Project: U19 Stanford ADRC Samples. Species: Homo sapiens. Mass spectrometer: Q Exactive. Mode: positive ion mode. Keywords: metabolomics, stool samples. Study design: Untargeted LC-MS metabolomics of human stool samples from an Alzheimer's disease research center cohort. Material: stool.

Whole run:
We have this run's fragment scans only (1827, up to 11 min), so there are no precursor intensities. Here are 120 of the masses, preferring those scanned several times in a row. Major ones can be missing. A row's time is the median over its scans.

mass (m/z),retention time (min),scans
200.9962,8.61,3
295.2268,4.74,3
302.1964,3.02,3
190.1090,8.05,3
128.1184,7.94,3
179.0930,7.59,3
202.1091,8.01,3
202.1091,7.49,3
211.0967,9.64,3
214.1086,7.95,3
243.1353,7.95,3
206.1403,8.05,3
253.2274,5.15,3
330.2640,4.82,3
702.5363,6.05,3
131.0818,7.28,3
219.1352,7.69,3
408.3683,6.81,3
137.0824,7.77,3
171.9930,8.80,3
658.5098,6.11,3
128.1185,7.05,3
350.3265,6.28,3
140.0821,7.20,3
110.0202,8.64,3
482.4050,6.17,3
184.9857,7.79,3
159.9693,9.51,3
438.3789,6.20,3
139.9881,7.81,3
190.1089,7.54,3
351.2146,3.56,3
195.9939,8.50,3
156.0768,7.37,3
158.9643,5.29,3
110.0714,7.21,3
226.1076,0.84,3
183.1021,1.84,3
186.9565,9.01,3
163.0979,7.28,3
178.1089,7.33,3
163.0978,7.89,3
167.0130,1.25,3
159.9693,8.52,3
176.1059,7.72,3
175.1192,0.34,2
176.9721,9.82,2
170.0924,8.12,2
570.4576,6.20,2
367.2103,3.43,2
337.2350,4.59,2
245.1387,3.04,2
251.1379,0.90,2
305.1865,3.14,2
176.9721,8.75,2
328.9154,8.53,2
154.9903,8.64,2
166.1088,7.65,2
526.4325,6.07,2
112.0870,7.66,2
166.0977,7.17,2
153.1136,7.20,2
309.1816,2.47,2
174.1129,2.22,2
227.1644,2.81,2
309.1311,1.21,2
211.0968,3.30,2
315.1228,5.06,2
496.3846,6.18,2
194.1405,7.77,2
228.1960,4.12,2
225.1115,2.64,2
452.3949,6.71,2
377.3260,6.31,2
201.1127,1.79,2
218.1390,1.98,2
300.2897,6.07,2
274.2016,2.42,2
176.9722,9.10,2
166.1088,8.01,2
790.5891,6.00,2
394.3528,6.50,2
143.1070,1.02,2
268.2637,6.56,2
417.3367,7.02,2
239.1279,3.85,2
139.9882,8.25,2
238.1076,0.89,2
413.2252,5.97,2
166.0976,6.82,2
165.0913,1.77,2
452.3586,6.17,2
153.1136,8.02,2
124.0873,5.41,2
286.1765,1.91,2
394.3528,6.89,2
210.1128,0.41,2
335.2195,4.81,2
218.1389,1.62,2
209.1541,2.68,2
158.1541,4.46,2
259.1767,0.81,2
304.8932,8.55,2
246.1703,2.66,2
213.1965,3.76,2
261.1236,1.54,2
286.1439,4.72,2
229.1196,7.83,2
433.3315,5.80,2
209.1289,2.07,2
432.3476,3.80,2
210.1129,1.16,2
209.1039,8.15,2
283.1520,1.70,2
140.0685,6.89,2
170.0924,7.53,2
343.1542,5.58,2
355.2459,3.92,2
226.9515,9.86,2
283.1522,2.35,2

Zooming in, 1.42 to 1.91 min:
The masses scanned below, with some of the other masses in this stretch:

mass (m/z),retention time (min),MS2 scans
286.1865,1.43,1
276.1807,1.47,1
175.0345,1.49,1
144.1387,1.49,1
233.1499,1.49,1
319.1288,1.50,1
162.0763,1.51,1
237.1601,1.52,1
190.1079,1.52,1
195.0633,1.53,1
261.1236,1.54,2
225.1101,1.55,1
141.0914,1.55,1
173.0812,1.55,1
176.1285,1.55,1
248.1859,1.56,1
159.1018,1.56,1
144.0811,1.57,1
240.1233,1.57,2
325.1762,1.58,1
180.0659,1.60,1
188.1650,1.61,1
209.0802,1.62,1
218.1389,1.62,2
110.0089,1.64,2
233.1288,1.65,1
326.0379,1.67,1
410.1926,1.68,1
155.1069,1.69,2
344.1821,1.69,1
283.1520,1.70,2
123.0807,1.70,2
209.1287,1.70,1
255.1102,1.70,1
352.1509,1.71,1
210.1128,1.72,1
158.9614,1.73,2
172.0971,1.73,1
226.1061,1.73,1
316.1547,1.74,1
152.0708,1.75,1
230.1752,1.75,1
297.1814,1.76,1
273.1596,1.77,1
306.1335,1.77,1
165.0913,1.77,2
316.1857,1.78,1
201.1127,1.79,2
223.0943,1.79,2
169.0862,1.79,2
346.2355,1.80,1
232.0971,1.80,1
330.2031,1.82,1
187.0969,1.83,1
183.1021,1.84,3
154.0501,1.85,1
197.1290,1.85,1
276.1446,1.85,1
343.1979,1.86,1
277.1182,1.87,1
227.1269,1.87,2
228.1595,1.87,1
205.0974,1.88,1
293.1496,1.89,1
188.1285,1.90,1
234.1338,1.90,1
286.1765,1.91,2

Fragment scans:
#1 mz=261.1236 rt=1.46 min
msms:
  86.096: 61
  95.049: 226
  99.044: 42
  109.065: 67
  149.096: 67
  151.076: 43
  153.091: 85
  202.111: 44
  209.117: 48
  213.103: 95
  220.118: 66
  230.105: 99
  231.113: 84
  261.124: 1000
C14H17N2O3+; most likely C14H16N2O3 as [M+H]+. No structure assigned. Confidence 0.81.
Fragment ions:
  261.124 C14H17N2O3+ (precursor)
  231.113 C13H15N2O2+ (loss of CH2O)
  230.105 C13H14N2O2+•
  213.103 C13H13N2O+ (loss of CH4O2)
  202.111 C12H14N2O+•
  153.091 C9H13O2+
  151.076 C9H11O2+
  149.096 C10H13O+
  109.065 C7H9O+
  99.044 C5H7O2+
  95.049 C6H7O+
  86.096 C5H12N+

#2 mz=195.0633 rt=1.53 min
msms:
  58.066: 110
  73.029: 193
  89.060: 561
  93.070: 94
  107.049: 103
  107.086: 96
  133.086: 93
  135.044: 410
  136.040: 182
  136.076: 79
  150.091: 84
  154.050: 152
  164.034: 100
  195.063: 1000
Tentative composition C8H12NaO4+. Another ion of the same compound would help confirm this. Confidence 0.81.
Fragment ions:
  195.063 C8H12NaO4+ (precursor)
  135.044 C8H7O2+
  107.049 C7H7O+
  93.070 C7H9+
  89.060 C4H9O2+
  73.029 C3H5O2+

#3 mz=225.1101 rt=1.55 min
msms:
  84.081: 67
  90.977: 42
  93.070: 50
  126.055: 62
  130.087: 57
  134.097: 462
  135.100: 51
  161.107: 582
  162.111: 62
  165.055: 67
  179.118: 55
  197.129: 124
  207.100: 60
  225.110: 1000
Neutral losses: H2O to 207.100. Fragments with one fitting formula: 161.107 C10H13N2+, 134.097 C9H12N+, 130.087 C6H12NO2+, 84.081 C5H10N+.

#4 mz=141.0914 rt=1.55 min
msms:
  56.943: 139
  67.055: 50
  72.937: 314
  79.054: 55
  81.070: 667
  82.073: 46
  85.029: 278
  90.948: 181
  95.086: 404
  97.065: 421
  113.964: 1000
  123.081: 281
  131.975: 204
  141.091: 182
Ion formula C8H13O2+; adduct and structure open. Confidence 1.00.
Fragment ions:
  141.091 C8H13O2+ (precursor)
  123.081 C8H11O+ (loss of H2O)
  97.065 C6H9O+ (loss of C2H4O)
  95.086 C7H11+ (loss of CH2O2)
  85.029 C4H5O2+ (loss of C4H8)
  81.070 C6H9+ (loss of C2H4O2)
  79.054 C6H7+ (loss of C2H6O2)
  67.055 C5H7+ (loss of C3H6O2)

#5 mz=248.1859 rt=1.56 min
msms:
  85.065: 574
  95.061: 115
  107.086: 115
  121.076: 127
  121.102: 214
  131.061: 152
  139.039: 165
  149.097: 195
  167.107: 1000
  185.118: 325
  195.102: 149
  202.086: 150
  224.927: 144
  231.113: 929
C12H26NO4+; most likely C12H22O4 as [M+NH4]+. No structure assigned. Confidence 0.77.
Fragment ions:
  185.118 C10H17O3+
  167.107 C10H15O2+
  149.097 C10H13O+
  121.102 C9H13+
  107.086 C8H11+
  85.065 C5H9O+

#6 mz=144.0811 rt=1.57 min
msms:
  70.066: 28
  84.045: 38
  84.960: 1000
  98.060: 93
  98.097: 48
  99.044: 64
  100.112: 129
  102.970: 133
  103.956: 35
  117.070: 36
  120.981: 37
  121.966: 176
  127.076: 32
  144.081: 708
Tentative composition C10H10N+. A better scan would help confirm this. Much of the strong signal is not assigned to this ion.

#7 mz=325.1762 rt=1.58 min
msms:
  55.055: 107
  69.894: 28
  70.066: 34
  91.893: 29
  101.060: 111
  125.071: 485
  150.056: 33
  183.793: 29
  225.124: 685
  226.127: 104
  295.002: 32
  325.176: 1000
Tentative composition C16H25N2O5+. A better scan would help confirm this. Confidence 0.82.
Fragment ions:
  325.176 C16H25N2O5+ (precursor)
  225.124 C11H17N2O3+
  150.056 C8H8NO2+
  125.071 C6H9N2O+
  101.060 C5H9O2+
  70.066 C4H8N+
  55.055 C4H7+

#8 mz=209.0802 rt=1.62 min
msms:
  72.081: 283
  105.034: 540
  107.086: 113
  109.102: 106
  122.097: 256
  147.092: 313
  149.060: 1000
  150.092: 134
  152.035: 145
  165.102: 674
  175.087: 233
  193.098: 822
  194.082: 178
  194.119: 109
Tentative composition C11H13O4+. A better scan would help confirm this. Much of the strong signal is not assigned to this ion.

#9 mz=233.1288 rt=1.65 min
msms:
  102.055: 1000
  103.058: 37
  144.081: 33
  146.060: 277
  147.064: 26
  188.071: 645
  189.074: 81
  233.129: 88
Ion formula C13H17N2O2+; adduct and structure open. Confidence 1.00.
Fragment ions:
  233.129 C13H17N2O2+ (precursor)
  188.071 C11H10NO2+ (loss of C2H7N)
  146.060 C9H8NO+ (loss of C4H9NO)
  102.055 C4H8NO2+

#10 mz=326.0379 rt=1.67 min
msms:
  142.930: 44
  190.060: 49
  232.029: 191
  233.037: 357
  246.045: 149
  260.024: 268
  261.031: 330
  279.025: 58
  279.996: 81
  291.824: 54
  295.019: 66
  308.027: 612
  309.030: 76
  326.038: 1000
[M+H]+ of C11H11N5O3S2, probably Urothion, CSc1c(C(O)CO)sc2nc3nc(N)[nH]c(=O)c3nc12. Confidence 0.76. Class: Pteridines and derivatives.
Ranked candidates for C11H11N5O3S2 [M+H]+:
  Urothion, CSc1c(C(O)CO)sc2nc3nc(N)[nH]c(=O)c3nc12, p=76%
  something else, p=24%
Fragment ions:
  326.038 C11H12N5O3S2+ (precursor)
  308.027 C11H10N5O2S2+ (loss of H2O)
  295.019 C10H9N5O2S2+•
  279.996 C9H6N5O2S2+ (loss of C2H6O)
  261.031 C10H7N5O2S+•
  260.024 C10H6N5O2S+
  246.045 C10H8N5OS+ (loss of CH4O2S)
  233.037 C9H7N5OS+•
  232.029 C9H6N5OS+ (loss of C2H6O2S)
  190.060 C9H8N3O2+

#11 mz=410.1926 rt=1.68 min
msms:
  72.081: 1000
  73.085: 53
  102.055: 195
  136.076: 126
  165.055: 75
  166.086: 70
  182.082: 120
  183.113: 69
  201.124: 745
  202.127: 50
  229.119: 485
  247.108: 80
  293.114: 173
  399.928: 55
C19H28N3O7+; most likely C19H27N3O7 as [M+H]+. No structure assigned. Confidence 0.99.
Ranked candidates for C19H27N3O7 [M+H]+:
  Val-Glu-Tyr, CC(C)C(N)C(=O)NC(CCC(=O)O)C(=O)NC(Cc1ccc(O)cc1)C(=O)O, p=44%
  Glu-Val-Tyr, CC(C)C(NC(=O)C(N)CCC(=O)O)C(=O)NC(Cc1ccc(O)cc1)C(=O)O, p=5%
  something else, p=51%
Fragment ions:
  293.114 C14H17N2O5+
  247.108 C13H15N2O3+
  229.119 C10H17N2O4+
  201.124 C9H17N2O3+
  183.113 C9H15N2O2+
  182.082 C9H12NO3+
  166.086 C9H12NO2+
  165.055 C9H9O3+
  136.076 C8H10NO+
  102.055 C4H8NO2+
  72.081 C4H10N+

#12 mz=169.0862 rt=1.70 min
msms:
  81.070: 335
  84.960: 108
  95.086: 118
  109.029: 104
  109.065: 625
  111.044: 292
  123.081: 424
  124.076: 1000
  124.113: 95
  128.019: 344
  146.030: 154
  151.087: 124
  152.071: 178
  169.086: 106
C9H13O3+; most likely C9H12O3 as [M+H]+. No structure assigned.

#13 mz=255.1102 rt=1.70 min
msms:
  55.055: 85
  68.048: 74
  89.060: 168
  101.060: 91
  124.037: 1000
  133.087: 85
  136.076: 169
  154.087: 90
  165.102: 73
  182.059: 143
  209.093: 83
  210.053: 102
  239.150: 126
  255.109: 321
Tentatively 2-(dimethylamino)-3-(1H-indol-3-yl)propanoic acid, CN(C)C(Cc1c[nH]c2ccccc12)C(=O)O or a related isomer (C13H16N2O2, [M+Na]+). Confidence 0.51.
Ranked candidates for C13H16N2O2 [M+Na]+:
  2-(dimethylamino)-3-(1H-indol-3-yl)propanoic acid, CN(C)C(Cc1c[nH]c2ccccc12)C(=O)O, p=44%
  2-(ethylamino)-3-(1H-indol-3-yl)propanoic acid, CCNC(Cc1c[nH]c2ccccc12)C(=O)O, p=7%
  something else, p=49%
Fragment ions:
  255.109 C13H16N2NaO2+ (precursor)
  210.053 C11H9NNaO2+ (loss of C2H7N)
  182.059 C10H9NNaO+ (loss of C3H7NO)
  165.102 C9H13N2O+ (loss of C4H3NaO)
  154.087 C8H12NO2+
  136.076 C8H10NO+
  124.037 C4H7NNaO2+
  101.060 C5H9O2+
  68.048 C2H7NNa+
  55.055 C4H7+

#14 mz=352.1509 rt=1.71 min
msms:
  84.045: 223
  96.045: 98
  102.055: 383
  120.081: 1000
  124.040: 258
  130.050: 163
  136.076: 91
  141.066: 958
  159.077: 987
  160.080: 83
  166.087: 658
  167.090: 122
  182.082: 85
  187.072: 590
Tentatively Gly-Glu-Phe, NCC(=O)NC(CCC(=O)O)C(=O)NC(Cc1ccccc1)C(=O)O or a related isomer (C16H21N3O6, [M+H]+). Confidence 0.67. Class: Carboxylic acids and derivatives.
Fragment ions:
  187.072 C7H11N2O4+
  182.082 C9H12NO3+
  166.087 C9H12NO2+
  159.077 C6H11N2O3+
  141.066 C6H9N2O2+
  136.076 C8H10NO+
  130.050 C5H8NO3+
  124.040 C6H6NO2+
  120.081 C8H10N+
  102.055 C4H8NO2+
  96.045 C5H6NO+
  84.045 C4H6NO+

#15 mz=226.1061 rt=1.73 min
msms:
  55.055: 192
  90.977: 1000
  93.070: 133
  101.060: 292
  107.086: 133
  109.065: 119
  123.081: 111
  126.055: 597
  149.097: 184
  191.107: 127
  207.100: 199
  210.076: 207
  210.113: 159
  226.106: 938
Fragments with one fitting formula: 149.097 C10H13O+, 126.055 C6H8NO2+, 123.081 C8H11O+, 109.065 C7H9O+, 107.086 C8H11+, 101.060 C5H9O2+, 93.070 C7H9+, 55.055 C4H7+.

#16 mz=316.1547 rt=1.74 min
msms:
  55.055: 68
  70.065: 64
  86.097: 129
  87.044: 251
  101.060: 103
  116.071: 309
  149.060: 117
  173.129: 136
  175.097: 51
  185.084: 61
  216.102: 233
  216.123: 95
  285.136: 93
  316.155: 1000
Ion formula C18H22NO4+; adduct and structure open. Confidence 0.91.
Fragment ions:
  316.155 C18H22NO4+ (precursor)
  285.136 C17H19NO3+•
  216.123 C10H18NO4+
  216.102 C13H14NO2+
  185.084 C12H11NO+•
  175.097 C8H15O4+
  149.060 C9H9O2+
  116.071 C5H10NO2+
  101.060 C5H9O2+
  87.044 C4H7O2+
  86.097 C5H12N+
  70.065 C4H8N+
  55.055 C4H7+

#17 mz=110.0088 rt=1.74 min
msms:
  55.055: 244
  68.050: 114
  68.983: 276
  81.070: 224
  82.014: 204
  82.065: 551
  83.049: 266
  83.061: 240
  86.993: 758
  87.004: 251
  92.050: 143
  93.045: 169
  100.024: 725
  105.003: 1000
Likely magnesium adduct ion: MgC3H4NO2+. Confidence 0.79.

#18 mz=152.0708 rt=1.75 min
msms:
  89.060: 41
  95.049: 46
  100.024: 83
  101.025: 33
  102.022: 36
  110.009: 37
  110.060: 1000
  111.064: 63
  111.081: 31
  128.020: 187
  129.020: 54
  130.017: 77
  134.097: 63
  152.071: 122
Likely Acetaminophen, CC(=O)Nc1ccc(O)cc1 or a close isomer (C8H9NO2, [M+H]+). Confidence 0.87. Class: Phenols.
Ranked candidates for C8H9NO2 [M+H]+:
  Acetaminophen, CC(=O)Nc1ccc(O)cc1, p=46%
  something else, p=54%
Fragment ions:
  152.071 C8H10NO2+ (precursor)
  110.060 C6H8NO+ (loss of C2H2O)
  95.049 C6H7O+ (loss of C2H3NO)

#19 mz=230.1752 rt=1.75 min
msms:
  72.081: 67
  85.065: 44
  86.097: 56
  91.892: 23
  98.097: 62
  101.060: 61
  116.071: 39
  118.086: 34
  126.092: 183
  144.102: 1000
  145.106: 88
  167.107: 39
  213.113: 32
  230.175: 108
C12H24NO3+; most likely C12H23NO3 as [M+H]+. No structure assigned. Confidence 0.73.
Fragment ions:
  230.175 C12H24NO3+ (precursor)
  144.102 C7H14NO2+ (loss of C5H10O)
  126.092 C7H12NO+
  101.060 C5H9O2+
  98.097 C6H12N+
  86.097 C5H12N+
  85.065 C5H9O+
  72.081 C4H10N+

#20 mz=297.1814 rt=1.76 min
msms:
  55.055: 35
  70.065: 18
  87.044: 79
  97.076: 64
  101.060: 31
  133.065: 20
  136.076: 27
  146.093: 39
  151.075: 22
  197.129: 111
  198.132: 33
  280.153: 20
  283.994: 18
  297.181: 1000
Tentative composition C15H25N2O4+. Confidence 0.81.
Fragment ions:
  297.181 C15H25N2O4+ (precursor)
  197.129 C10H17N2O2+
  151.075 C9H11O2+
  136.076 C8H10NO+
  133.065 C9H9O+
  101.060 C5H9O2+
  97.076 C5H9N2+
  87.044 C4H7O2+
  70.065 C4H8N+
  55.055 C4H7+

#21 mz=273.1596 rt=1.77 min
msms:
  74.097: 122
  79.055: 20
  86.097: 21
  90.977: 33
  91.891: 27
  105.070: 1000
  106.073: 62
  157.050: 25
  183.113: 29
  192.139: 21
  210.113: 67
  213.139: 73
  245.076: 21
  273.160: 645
Tentative composition C16H21N2O2+. A better scan would help confirm this. Confidence 0.80.
Fragment ions:
  273.160 C16H21N2O2+ (precursor)
  213.139 C14H17N2+ (loss of C2H4O2)
  105.070 C8H9+
  74.097 C4H12N+

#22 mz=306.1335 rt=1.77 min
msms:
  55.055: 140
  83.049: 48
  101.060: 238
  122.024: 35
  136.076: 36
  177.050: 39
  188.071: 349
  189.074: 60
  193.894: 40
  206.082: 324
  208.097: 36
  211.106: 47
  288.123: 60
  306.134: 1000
Tentative composition C16H20NO5+. Confidence 0.74.
Fragment ions:
  306.134 C16H20NO5+ (precursor)
  288.123 C16H18NO4+ (loss of H2O)
  208.097 C11H14NO3+ (loss of C5H6O2)
  206.082 C11H12NO3+
  188.071 C11H10NO2+
  136.076 C8H10NO+
  122.024 C6H4NO2+
  101.060 C5H9O2+
  83.049 C5H7O+
  55.055 C4H7+

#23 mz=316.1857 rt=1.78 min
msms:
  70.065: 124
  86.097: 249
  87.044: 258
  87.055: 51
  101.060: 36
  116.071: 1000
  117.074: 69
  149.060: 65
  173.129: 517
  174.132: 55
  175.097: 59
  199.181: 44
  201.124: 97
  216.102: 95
C14H26N3O5+; most likely C14H25N3O5 as [M+H]+. No structure assigned. Confidence 0.96. Class: Carboxylic acids and derivatives.
Ranked candidates for C14H25N3O5 [M+H]+:
  Ser-Ile-Pro, CCC(C)C(NC(=O)C(N)CO)C(=O)N1CCCC1C(=O)O, p=22%
  Ser-Leu-Pro, CC(C)CC(NC(=O)C(N)CO)C(=O)N1CCCC1C(=O)O, p=17%
  something else, p=61%
Fragment ions:
  216.102 C13H14NO2+
  201.124 C9H17N2O3+
  199.181 C11H23N2O+
  175.097 C8H15O4+
  173.129 C8H17N2O2+
  149.060 C9H9O2+
  116.071 C5H10NO2+
  87.055 C3H7N2O+
  87.044 C4H7O2+
  86.097 C5H12N+
  70.065 C4H8N+

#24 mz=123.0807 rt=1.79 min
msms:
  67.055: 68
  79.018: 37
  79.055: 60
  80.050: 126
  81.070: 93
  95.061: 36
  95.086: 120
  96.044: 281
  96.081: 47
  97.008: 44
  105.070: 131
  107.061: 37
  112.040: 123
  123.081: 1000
C8H11O+; most likely C8H10O as [M+H]+. No structure assigned.

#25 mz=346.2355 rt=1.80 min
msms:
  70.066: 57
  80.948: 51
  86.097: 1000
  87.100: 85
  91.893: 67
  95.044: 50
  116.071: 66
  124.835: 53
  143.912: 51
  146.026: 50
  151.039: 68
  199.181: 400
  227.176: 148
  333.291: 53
C16H32N3O5+; most likely C16H31N3O5 as [M+H]+. No structure assigned. Confidence 0.95.
Fragment ions:
  227.176 C12H23N2O2+
  199.181 C11H23N2O+
  151.039 C8H7O3+
  116.071 C5H10NO2+
  86.097 C5H12N+
  70.066 C4H8N+

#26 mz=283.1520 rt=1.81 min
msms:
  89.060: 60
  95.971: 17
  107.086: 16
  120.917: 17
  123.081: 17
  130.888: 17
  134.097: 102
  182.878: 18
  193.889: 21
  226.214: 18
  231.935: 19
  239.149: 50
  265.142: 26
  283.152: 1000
Tentative composition C13H24NaO5+. Another ion of the same compound would help confirm this.

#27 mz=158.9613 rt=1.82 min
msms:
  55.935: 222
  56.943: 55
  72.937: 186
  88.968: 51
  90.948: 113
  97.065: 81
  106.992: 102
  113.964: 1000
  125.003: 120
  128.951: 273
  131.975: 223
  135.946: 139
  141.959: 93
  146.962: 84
Reads as salt cluster ion. Confidence 0.80.

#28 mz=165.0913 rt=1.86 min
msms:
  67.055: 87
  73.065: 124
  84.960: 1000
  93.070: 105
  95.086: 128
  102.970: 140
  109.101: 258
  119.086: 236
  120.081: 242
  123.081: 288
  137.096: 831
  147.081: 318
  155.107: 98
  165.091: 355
Neutral losses: H2O to 147.081, CO to 137.096, C2H2O to 123.081, CH2O2 to 119.086. Fragments with one fitting formula: 137.096 C9H13O+, 123.081 C8H11O+, 120.081 C8H10N+, 119.086 C9H11+, 109.101 C8H13+, 95.086 C7H11+, 93.070 C7H9+, 73.065 C4H9O+, 67.055 C5H7+. Possible markers: 120.081 (phenylalanine immonium).

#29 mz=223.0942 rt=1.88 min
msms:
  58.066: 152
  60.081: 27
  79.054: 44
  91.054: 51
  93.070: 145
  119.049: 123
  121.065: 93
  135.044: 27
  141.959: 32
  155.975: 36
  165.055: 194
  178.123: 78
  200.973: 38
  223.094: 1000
C10H16NaO4+; most likely C10H16O4 as [M+Na]+. No structure assigned.

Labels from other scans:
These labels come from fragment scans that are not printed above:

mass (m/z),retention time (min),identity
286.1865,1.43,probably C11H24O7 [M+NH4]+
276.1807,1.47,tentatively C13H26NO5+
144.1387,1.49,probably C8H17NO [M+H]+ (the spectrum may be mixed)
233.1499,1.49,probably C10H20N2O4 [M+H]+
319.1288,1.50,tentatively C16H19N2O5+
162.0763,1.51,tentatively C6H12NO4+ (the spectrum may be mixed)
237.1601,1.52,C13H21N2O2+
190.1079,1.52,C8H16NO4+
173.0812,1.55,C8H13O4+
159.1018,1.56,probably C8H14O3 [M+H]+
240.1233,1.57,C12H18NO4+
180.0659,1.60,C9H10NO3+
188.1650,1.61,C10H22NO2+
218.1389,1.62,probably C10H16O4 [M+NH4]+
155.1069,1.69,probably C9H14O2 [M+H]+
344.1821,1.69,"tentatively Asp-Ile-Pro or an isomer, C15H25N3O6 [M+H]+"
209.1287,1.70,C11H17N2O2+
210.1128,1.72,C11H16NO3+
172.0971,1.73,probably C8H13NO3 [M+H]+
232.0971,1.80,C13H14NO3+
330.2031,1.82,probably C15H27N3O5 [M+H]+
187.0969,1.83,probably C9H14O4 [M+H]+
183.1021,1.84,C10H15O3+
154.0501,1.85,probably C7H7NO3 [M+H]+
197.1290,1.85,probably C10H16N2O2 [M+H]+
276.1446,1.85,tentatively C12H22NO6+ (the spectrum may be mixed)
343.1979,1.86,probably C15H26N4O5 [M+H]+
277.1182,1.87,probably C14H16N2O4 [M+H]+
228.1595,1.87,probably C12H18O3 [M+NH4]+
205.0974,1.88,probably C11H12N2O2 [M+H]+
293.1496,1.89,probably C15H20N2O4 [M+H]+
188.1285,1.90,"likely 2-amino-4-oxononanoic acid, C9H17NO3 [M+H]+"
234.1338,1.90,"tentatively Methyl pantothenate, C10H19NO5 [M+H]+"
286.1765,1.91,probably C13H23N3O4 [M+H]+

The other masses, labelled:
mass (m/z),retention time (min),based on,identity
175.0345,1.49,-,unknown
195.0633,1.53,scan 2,tentatively C8H12NaO4+
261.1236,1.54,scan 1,probably C14H16N2O3 [M+H]+
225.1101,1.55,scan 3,unknown
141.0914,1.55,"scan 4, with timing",probably [M+H-H2O]+ of the molecule that gives 159.1018 (C8H14O3)
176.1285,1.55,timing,probably [M+NH4]+ of the molecule that gives 159.1018 (C8H14O3)
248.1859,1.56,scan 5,probably C12H22O4 [M+NH4]+
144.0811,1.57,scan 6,tentatively C10H10N+ (the spectrum may be mixed)
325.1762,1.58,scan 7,tentatively C16H25N2O5+
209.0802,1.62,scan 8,tentatively C11H13O4+ (the spectrum may be mixed)
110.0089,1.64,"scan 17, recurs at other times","probably a magnesium adduct ion (perhaps background, or a peak's tail)"
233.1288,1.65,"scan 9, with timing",probably [M+H]+ of the molecule that gives 255.1102 (C13H16N2O2)
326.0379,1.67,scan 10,"likely Urothion, C11H11N5O3S2 [M+H]+"
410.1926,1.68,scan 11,probably C19H27N3O7 [M+H]+
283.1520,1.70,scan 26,tentatively C13H24NaO5+
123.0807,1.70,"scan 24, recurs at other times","probably C8H10O [M+H]+ (perhaps background, or a peak's tail)"
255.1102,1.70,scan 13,"tentatively 2-(dimethylamino)-3-(1H-indol-3-yl)propanoic acid or an isomer, C13H16N2O2 [M+Na]+"
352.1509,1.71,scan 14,"tentatively Gly-Glu-Phe or an isomer, C16H21N3O6 [M+H]+"
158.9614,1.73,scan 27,probably a salt cluster ion
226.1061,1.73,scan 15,unknown
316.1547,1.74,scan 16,C18H22NO4+
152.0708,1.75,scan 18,"likely Acetaminophen or an isomer, C8H9NO2 [M+H]+"
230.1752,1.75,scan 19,probably C12H23NO3 [M+H]+
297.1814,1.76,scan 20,tentatively C15H25N2O4+
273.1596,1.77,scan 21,tentatively C16H21N2O2+
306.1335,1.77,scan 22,tentatively C16H20NO5+
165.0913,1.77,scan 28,unknown
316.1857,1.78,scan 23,probably C14H25N3O5 [M+H]+
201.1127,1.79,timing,probably [M+H]+ of the molecule that gives 223.0943 (C10H16O4)
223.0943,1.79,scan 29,probably C10H16O4 [M+Na]+
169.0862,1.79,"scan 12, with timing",probably [M+H-H2O]+ of the molecule that gives 187.0969 (C9H14O4)
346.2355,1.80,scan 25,probably C16H31N3O5 [M+H]+
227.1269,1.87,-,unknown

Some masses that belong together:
- At 1.56 min, 3 masses probably come from one molecule, C8H14O3: 159.1018 [M+H]+, 176.1285 [M+NH4]+ and 141.0914 [M+H-H2O]+.
- At 1.70 min, 2 masses probably come from one molecule, tentatively 2-(dimethylamino)-3-(1H-indol-3-yl)propanoic acid or an isomer (C13H16N2O2): 255.1102 [M+Na]+ and 233.1288 [M+H]+.
- At 1.79 min, 2 masses probably come from one molecule, C10H16O4: 223.0943 [M+Na]+ and 201.1127 [M+H]+.
- At 1.83 min, 2 masses probably come from one molecule, C9H14O4: 187.0969 [M+H]+ and 169.0862 [M+H-H2O]+.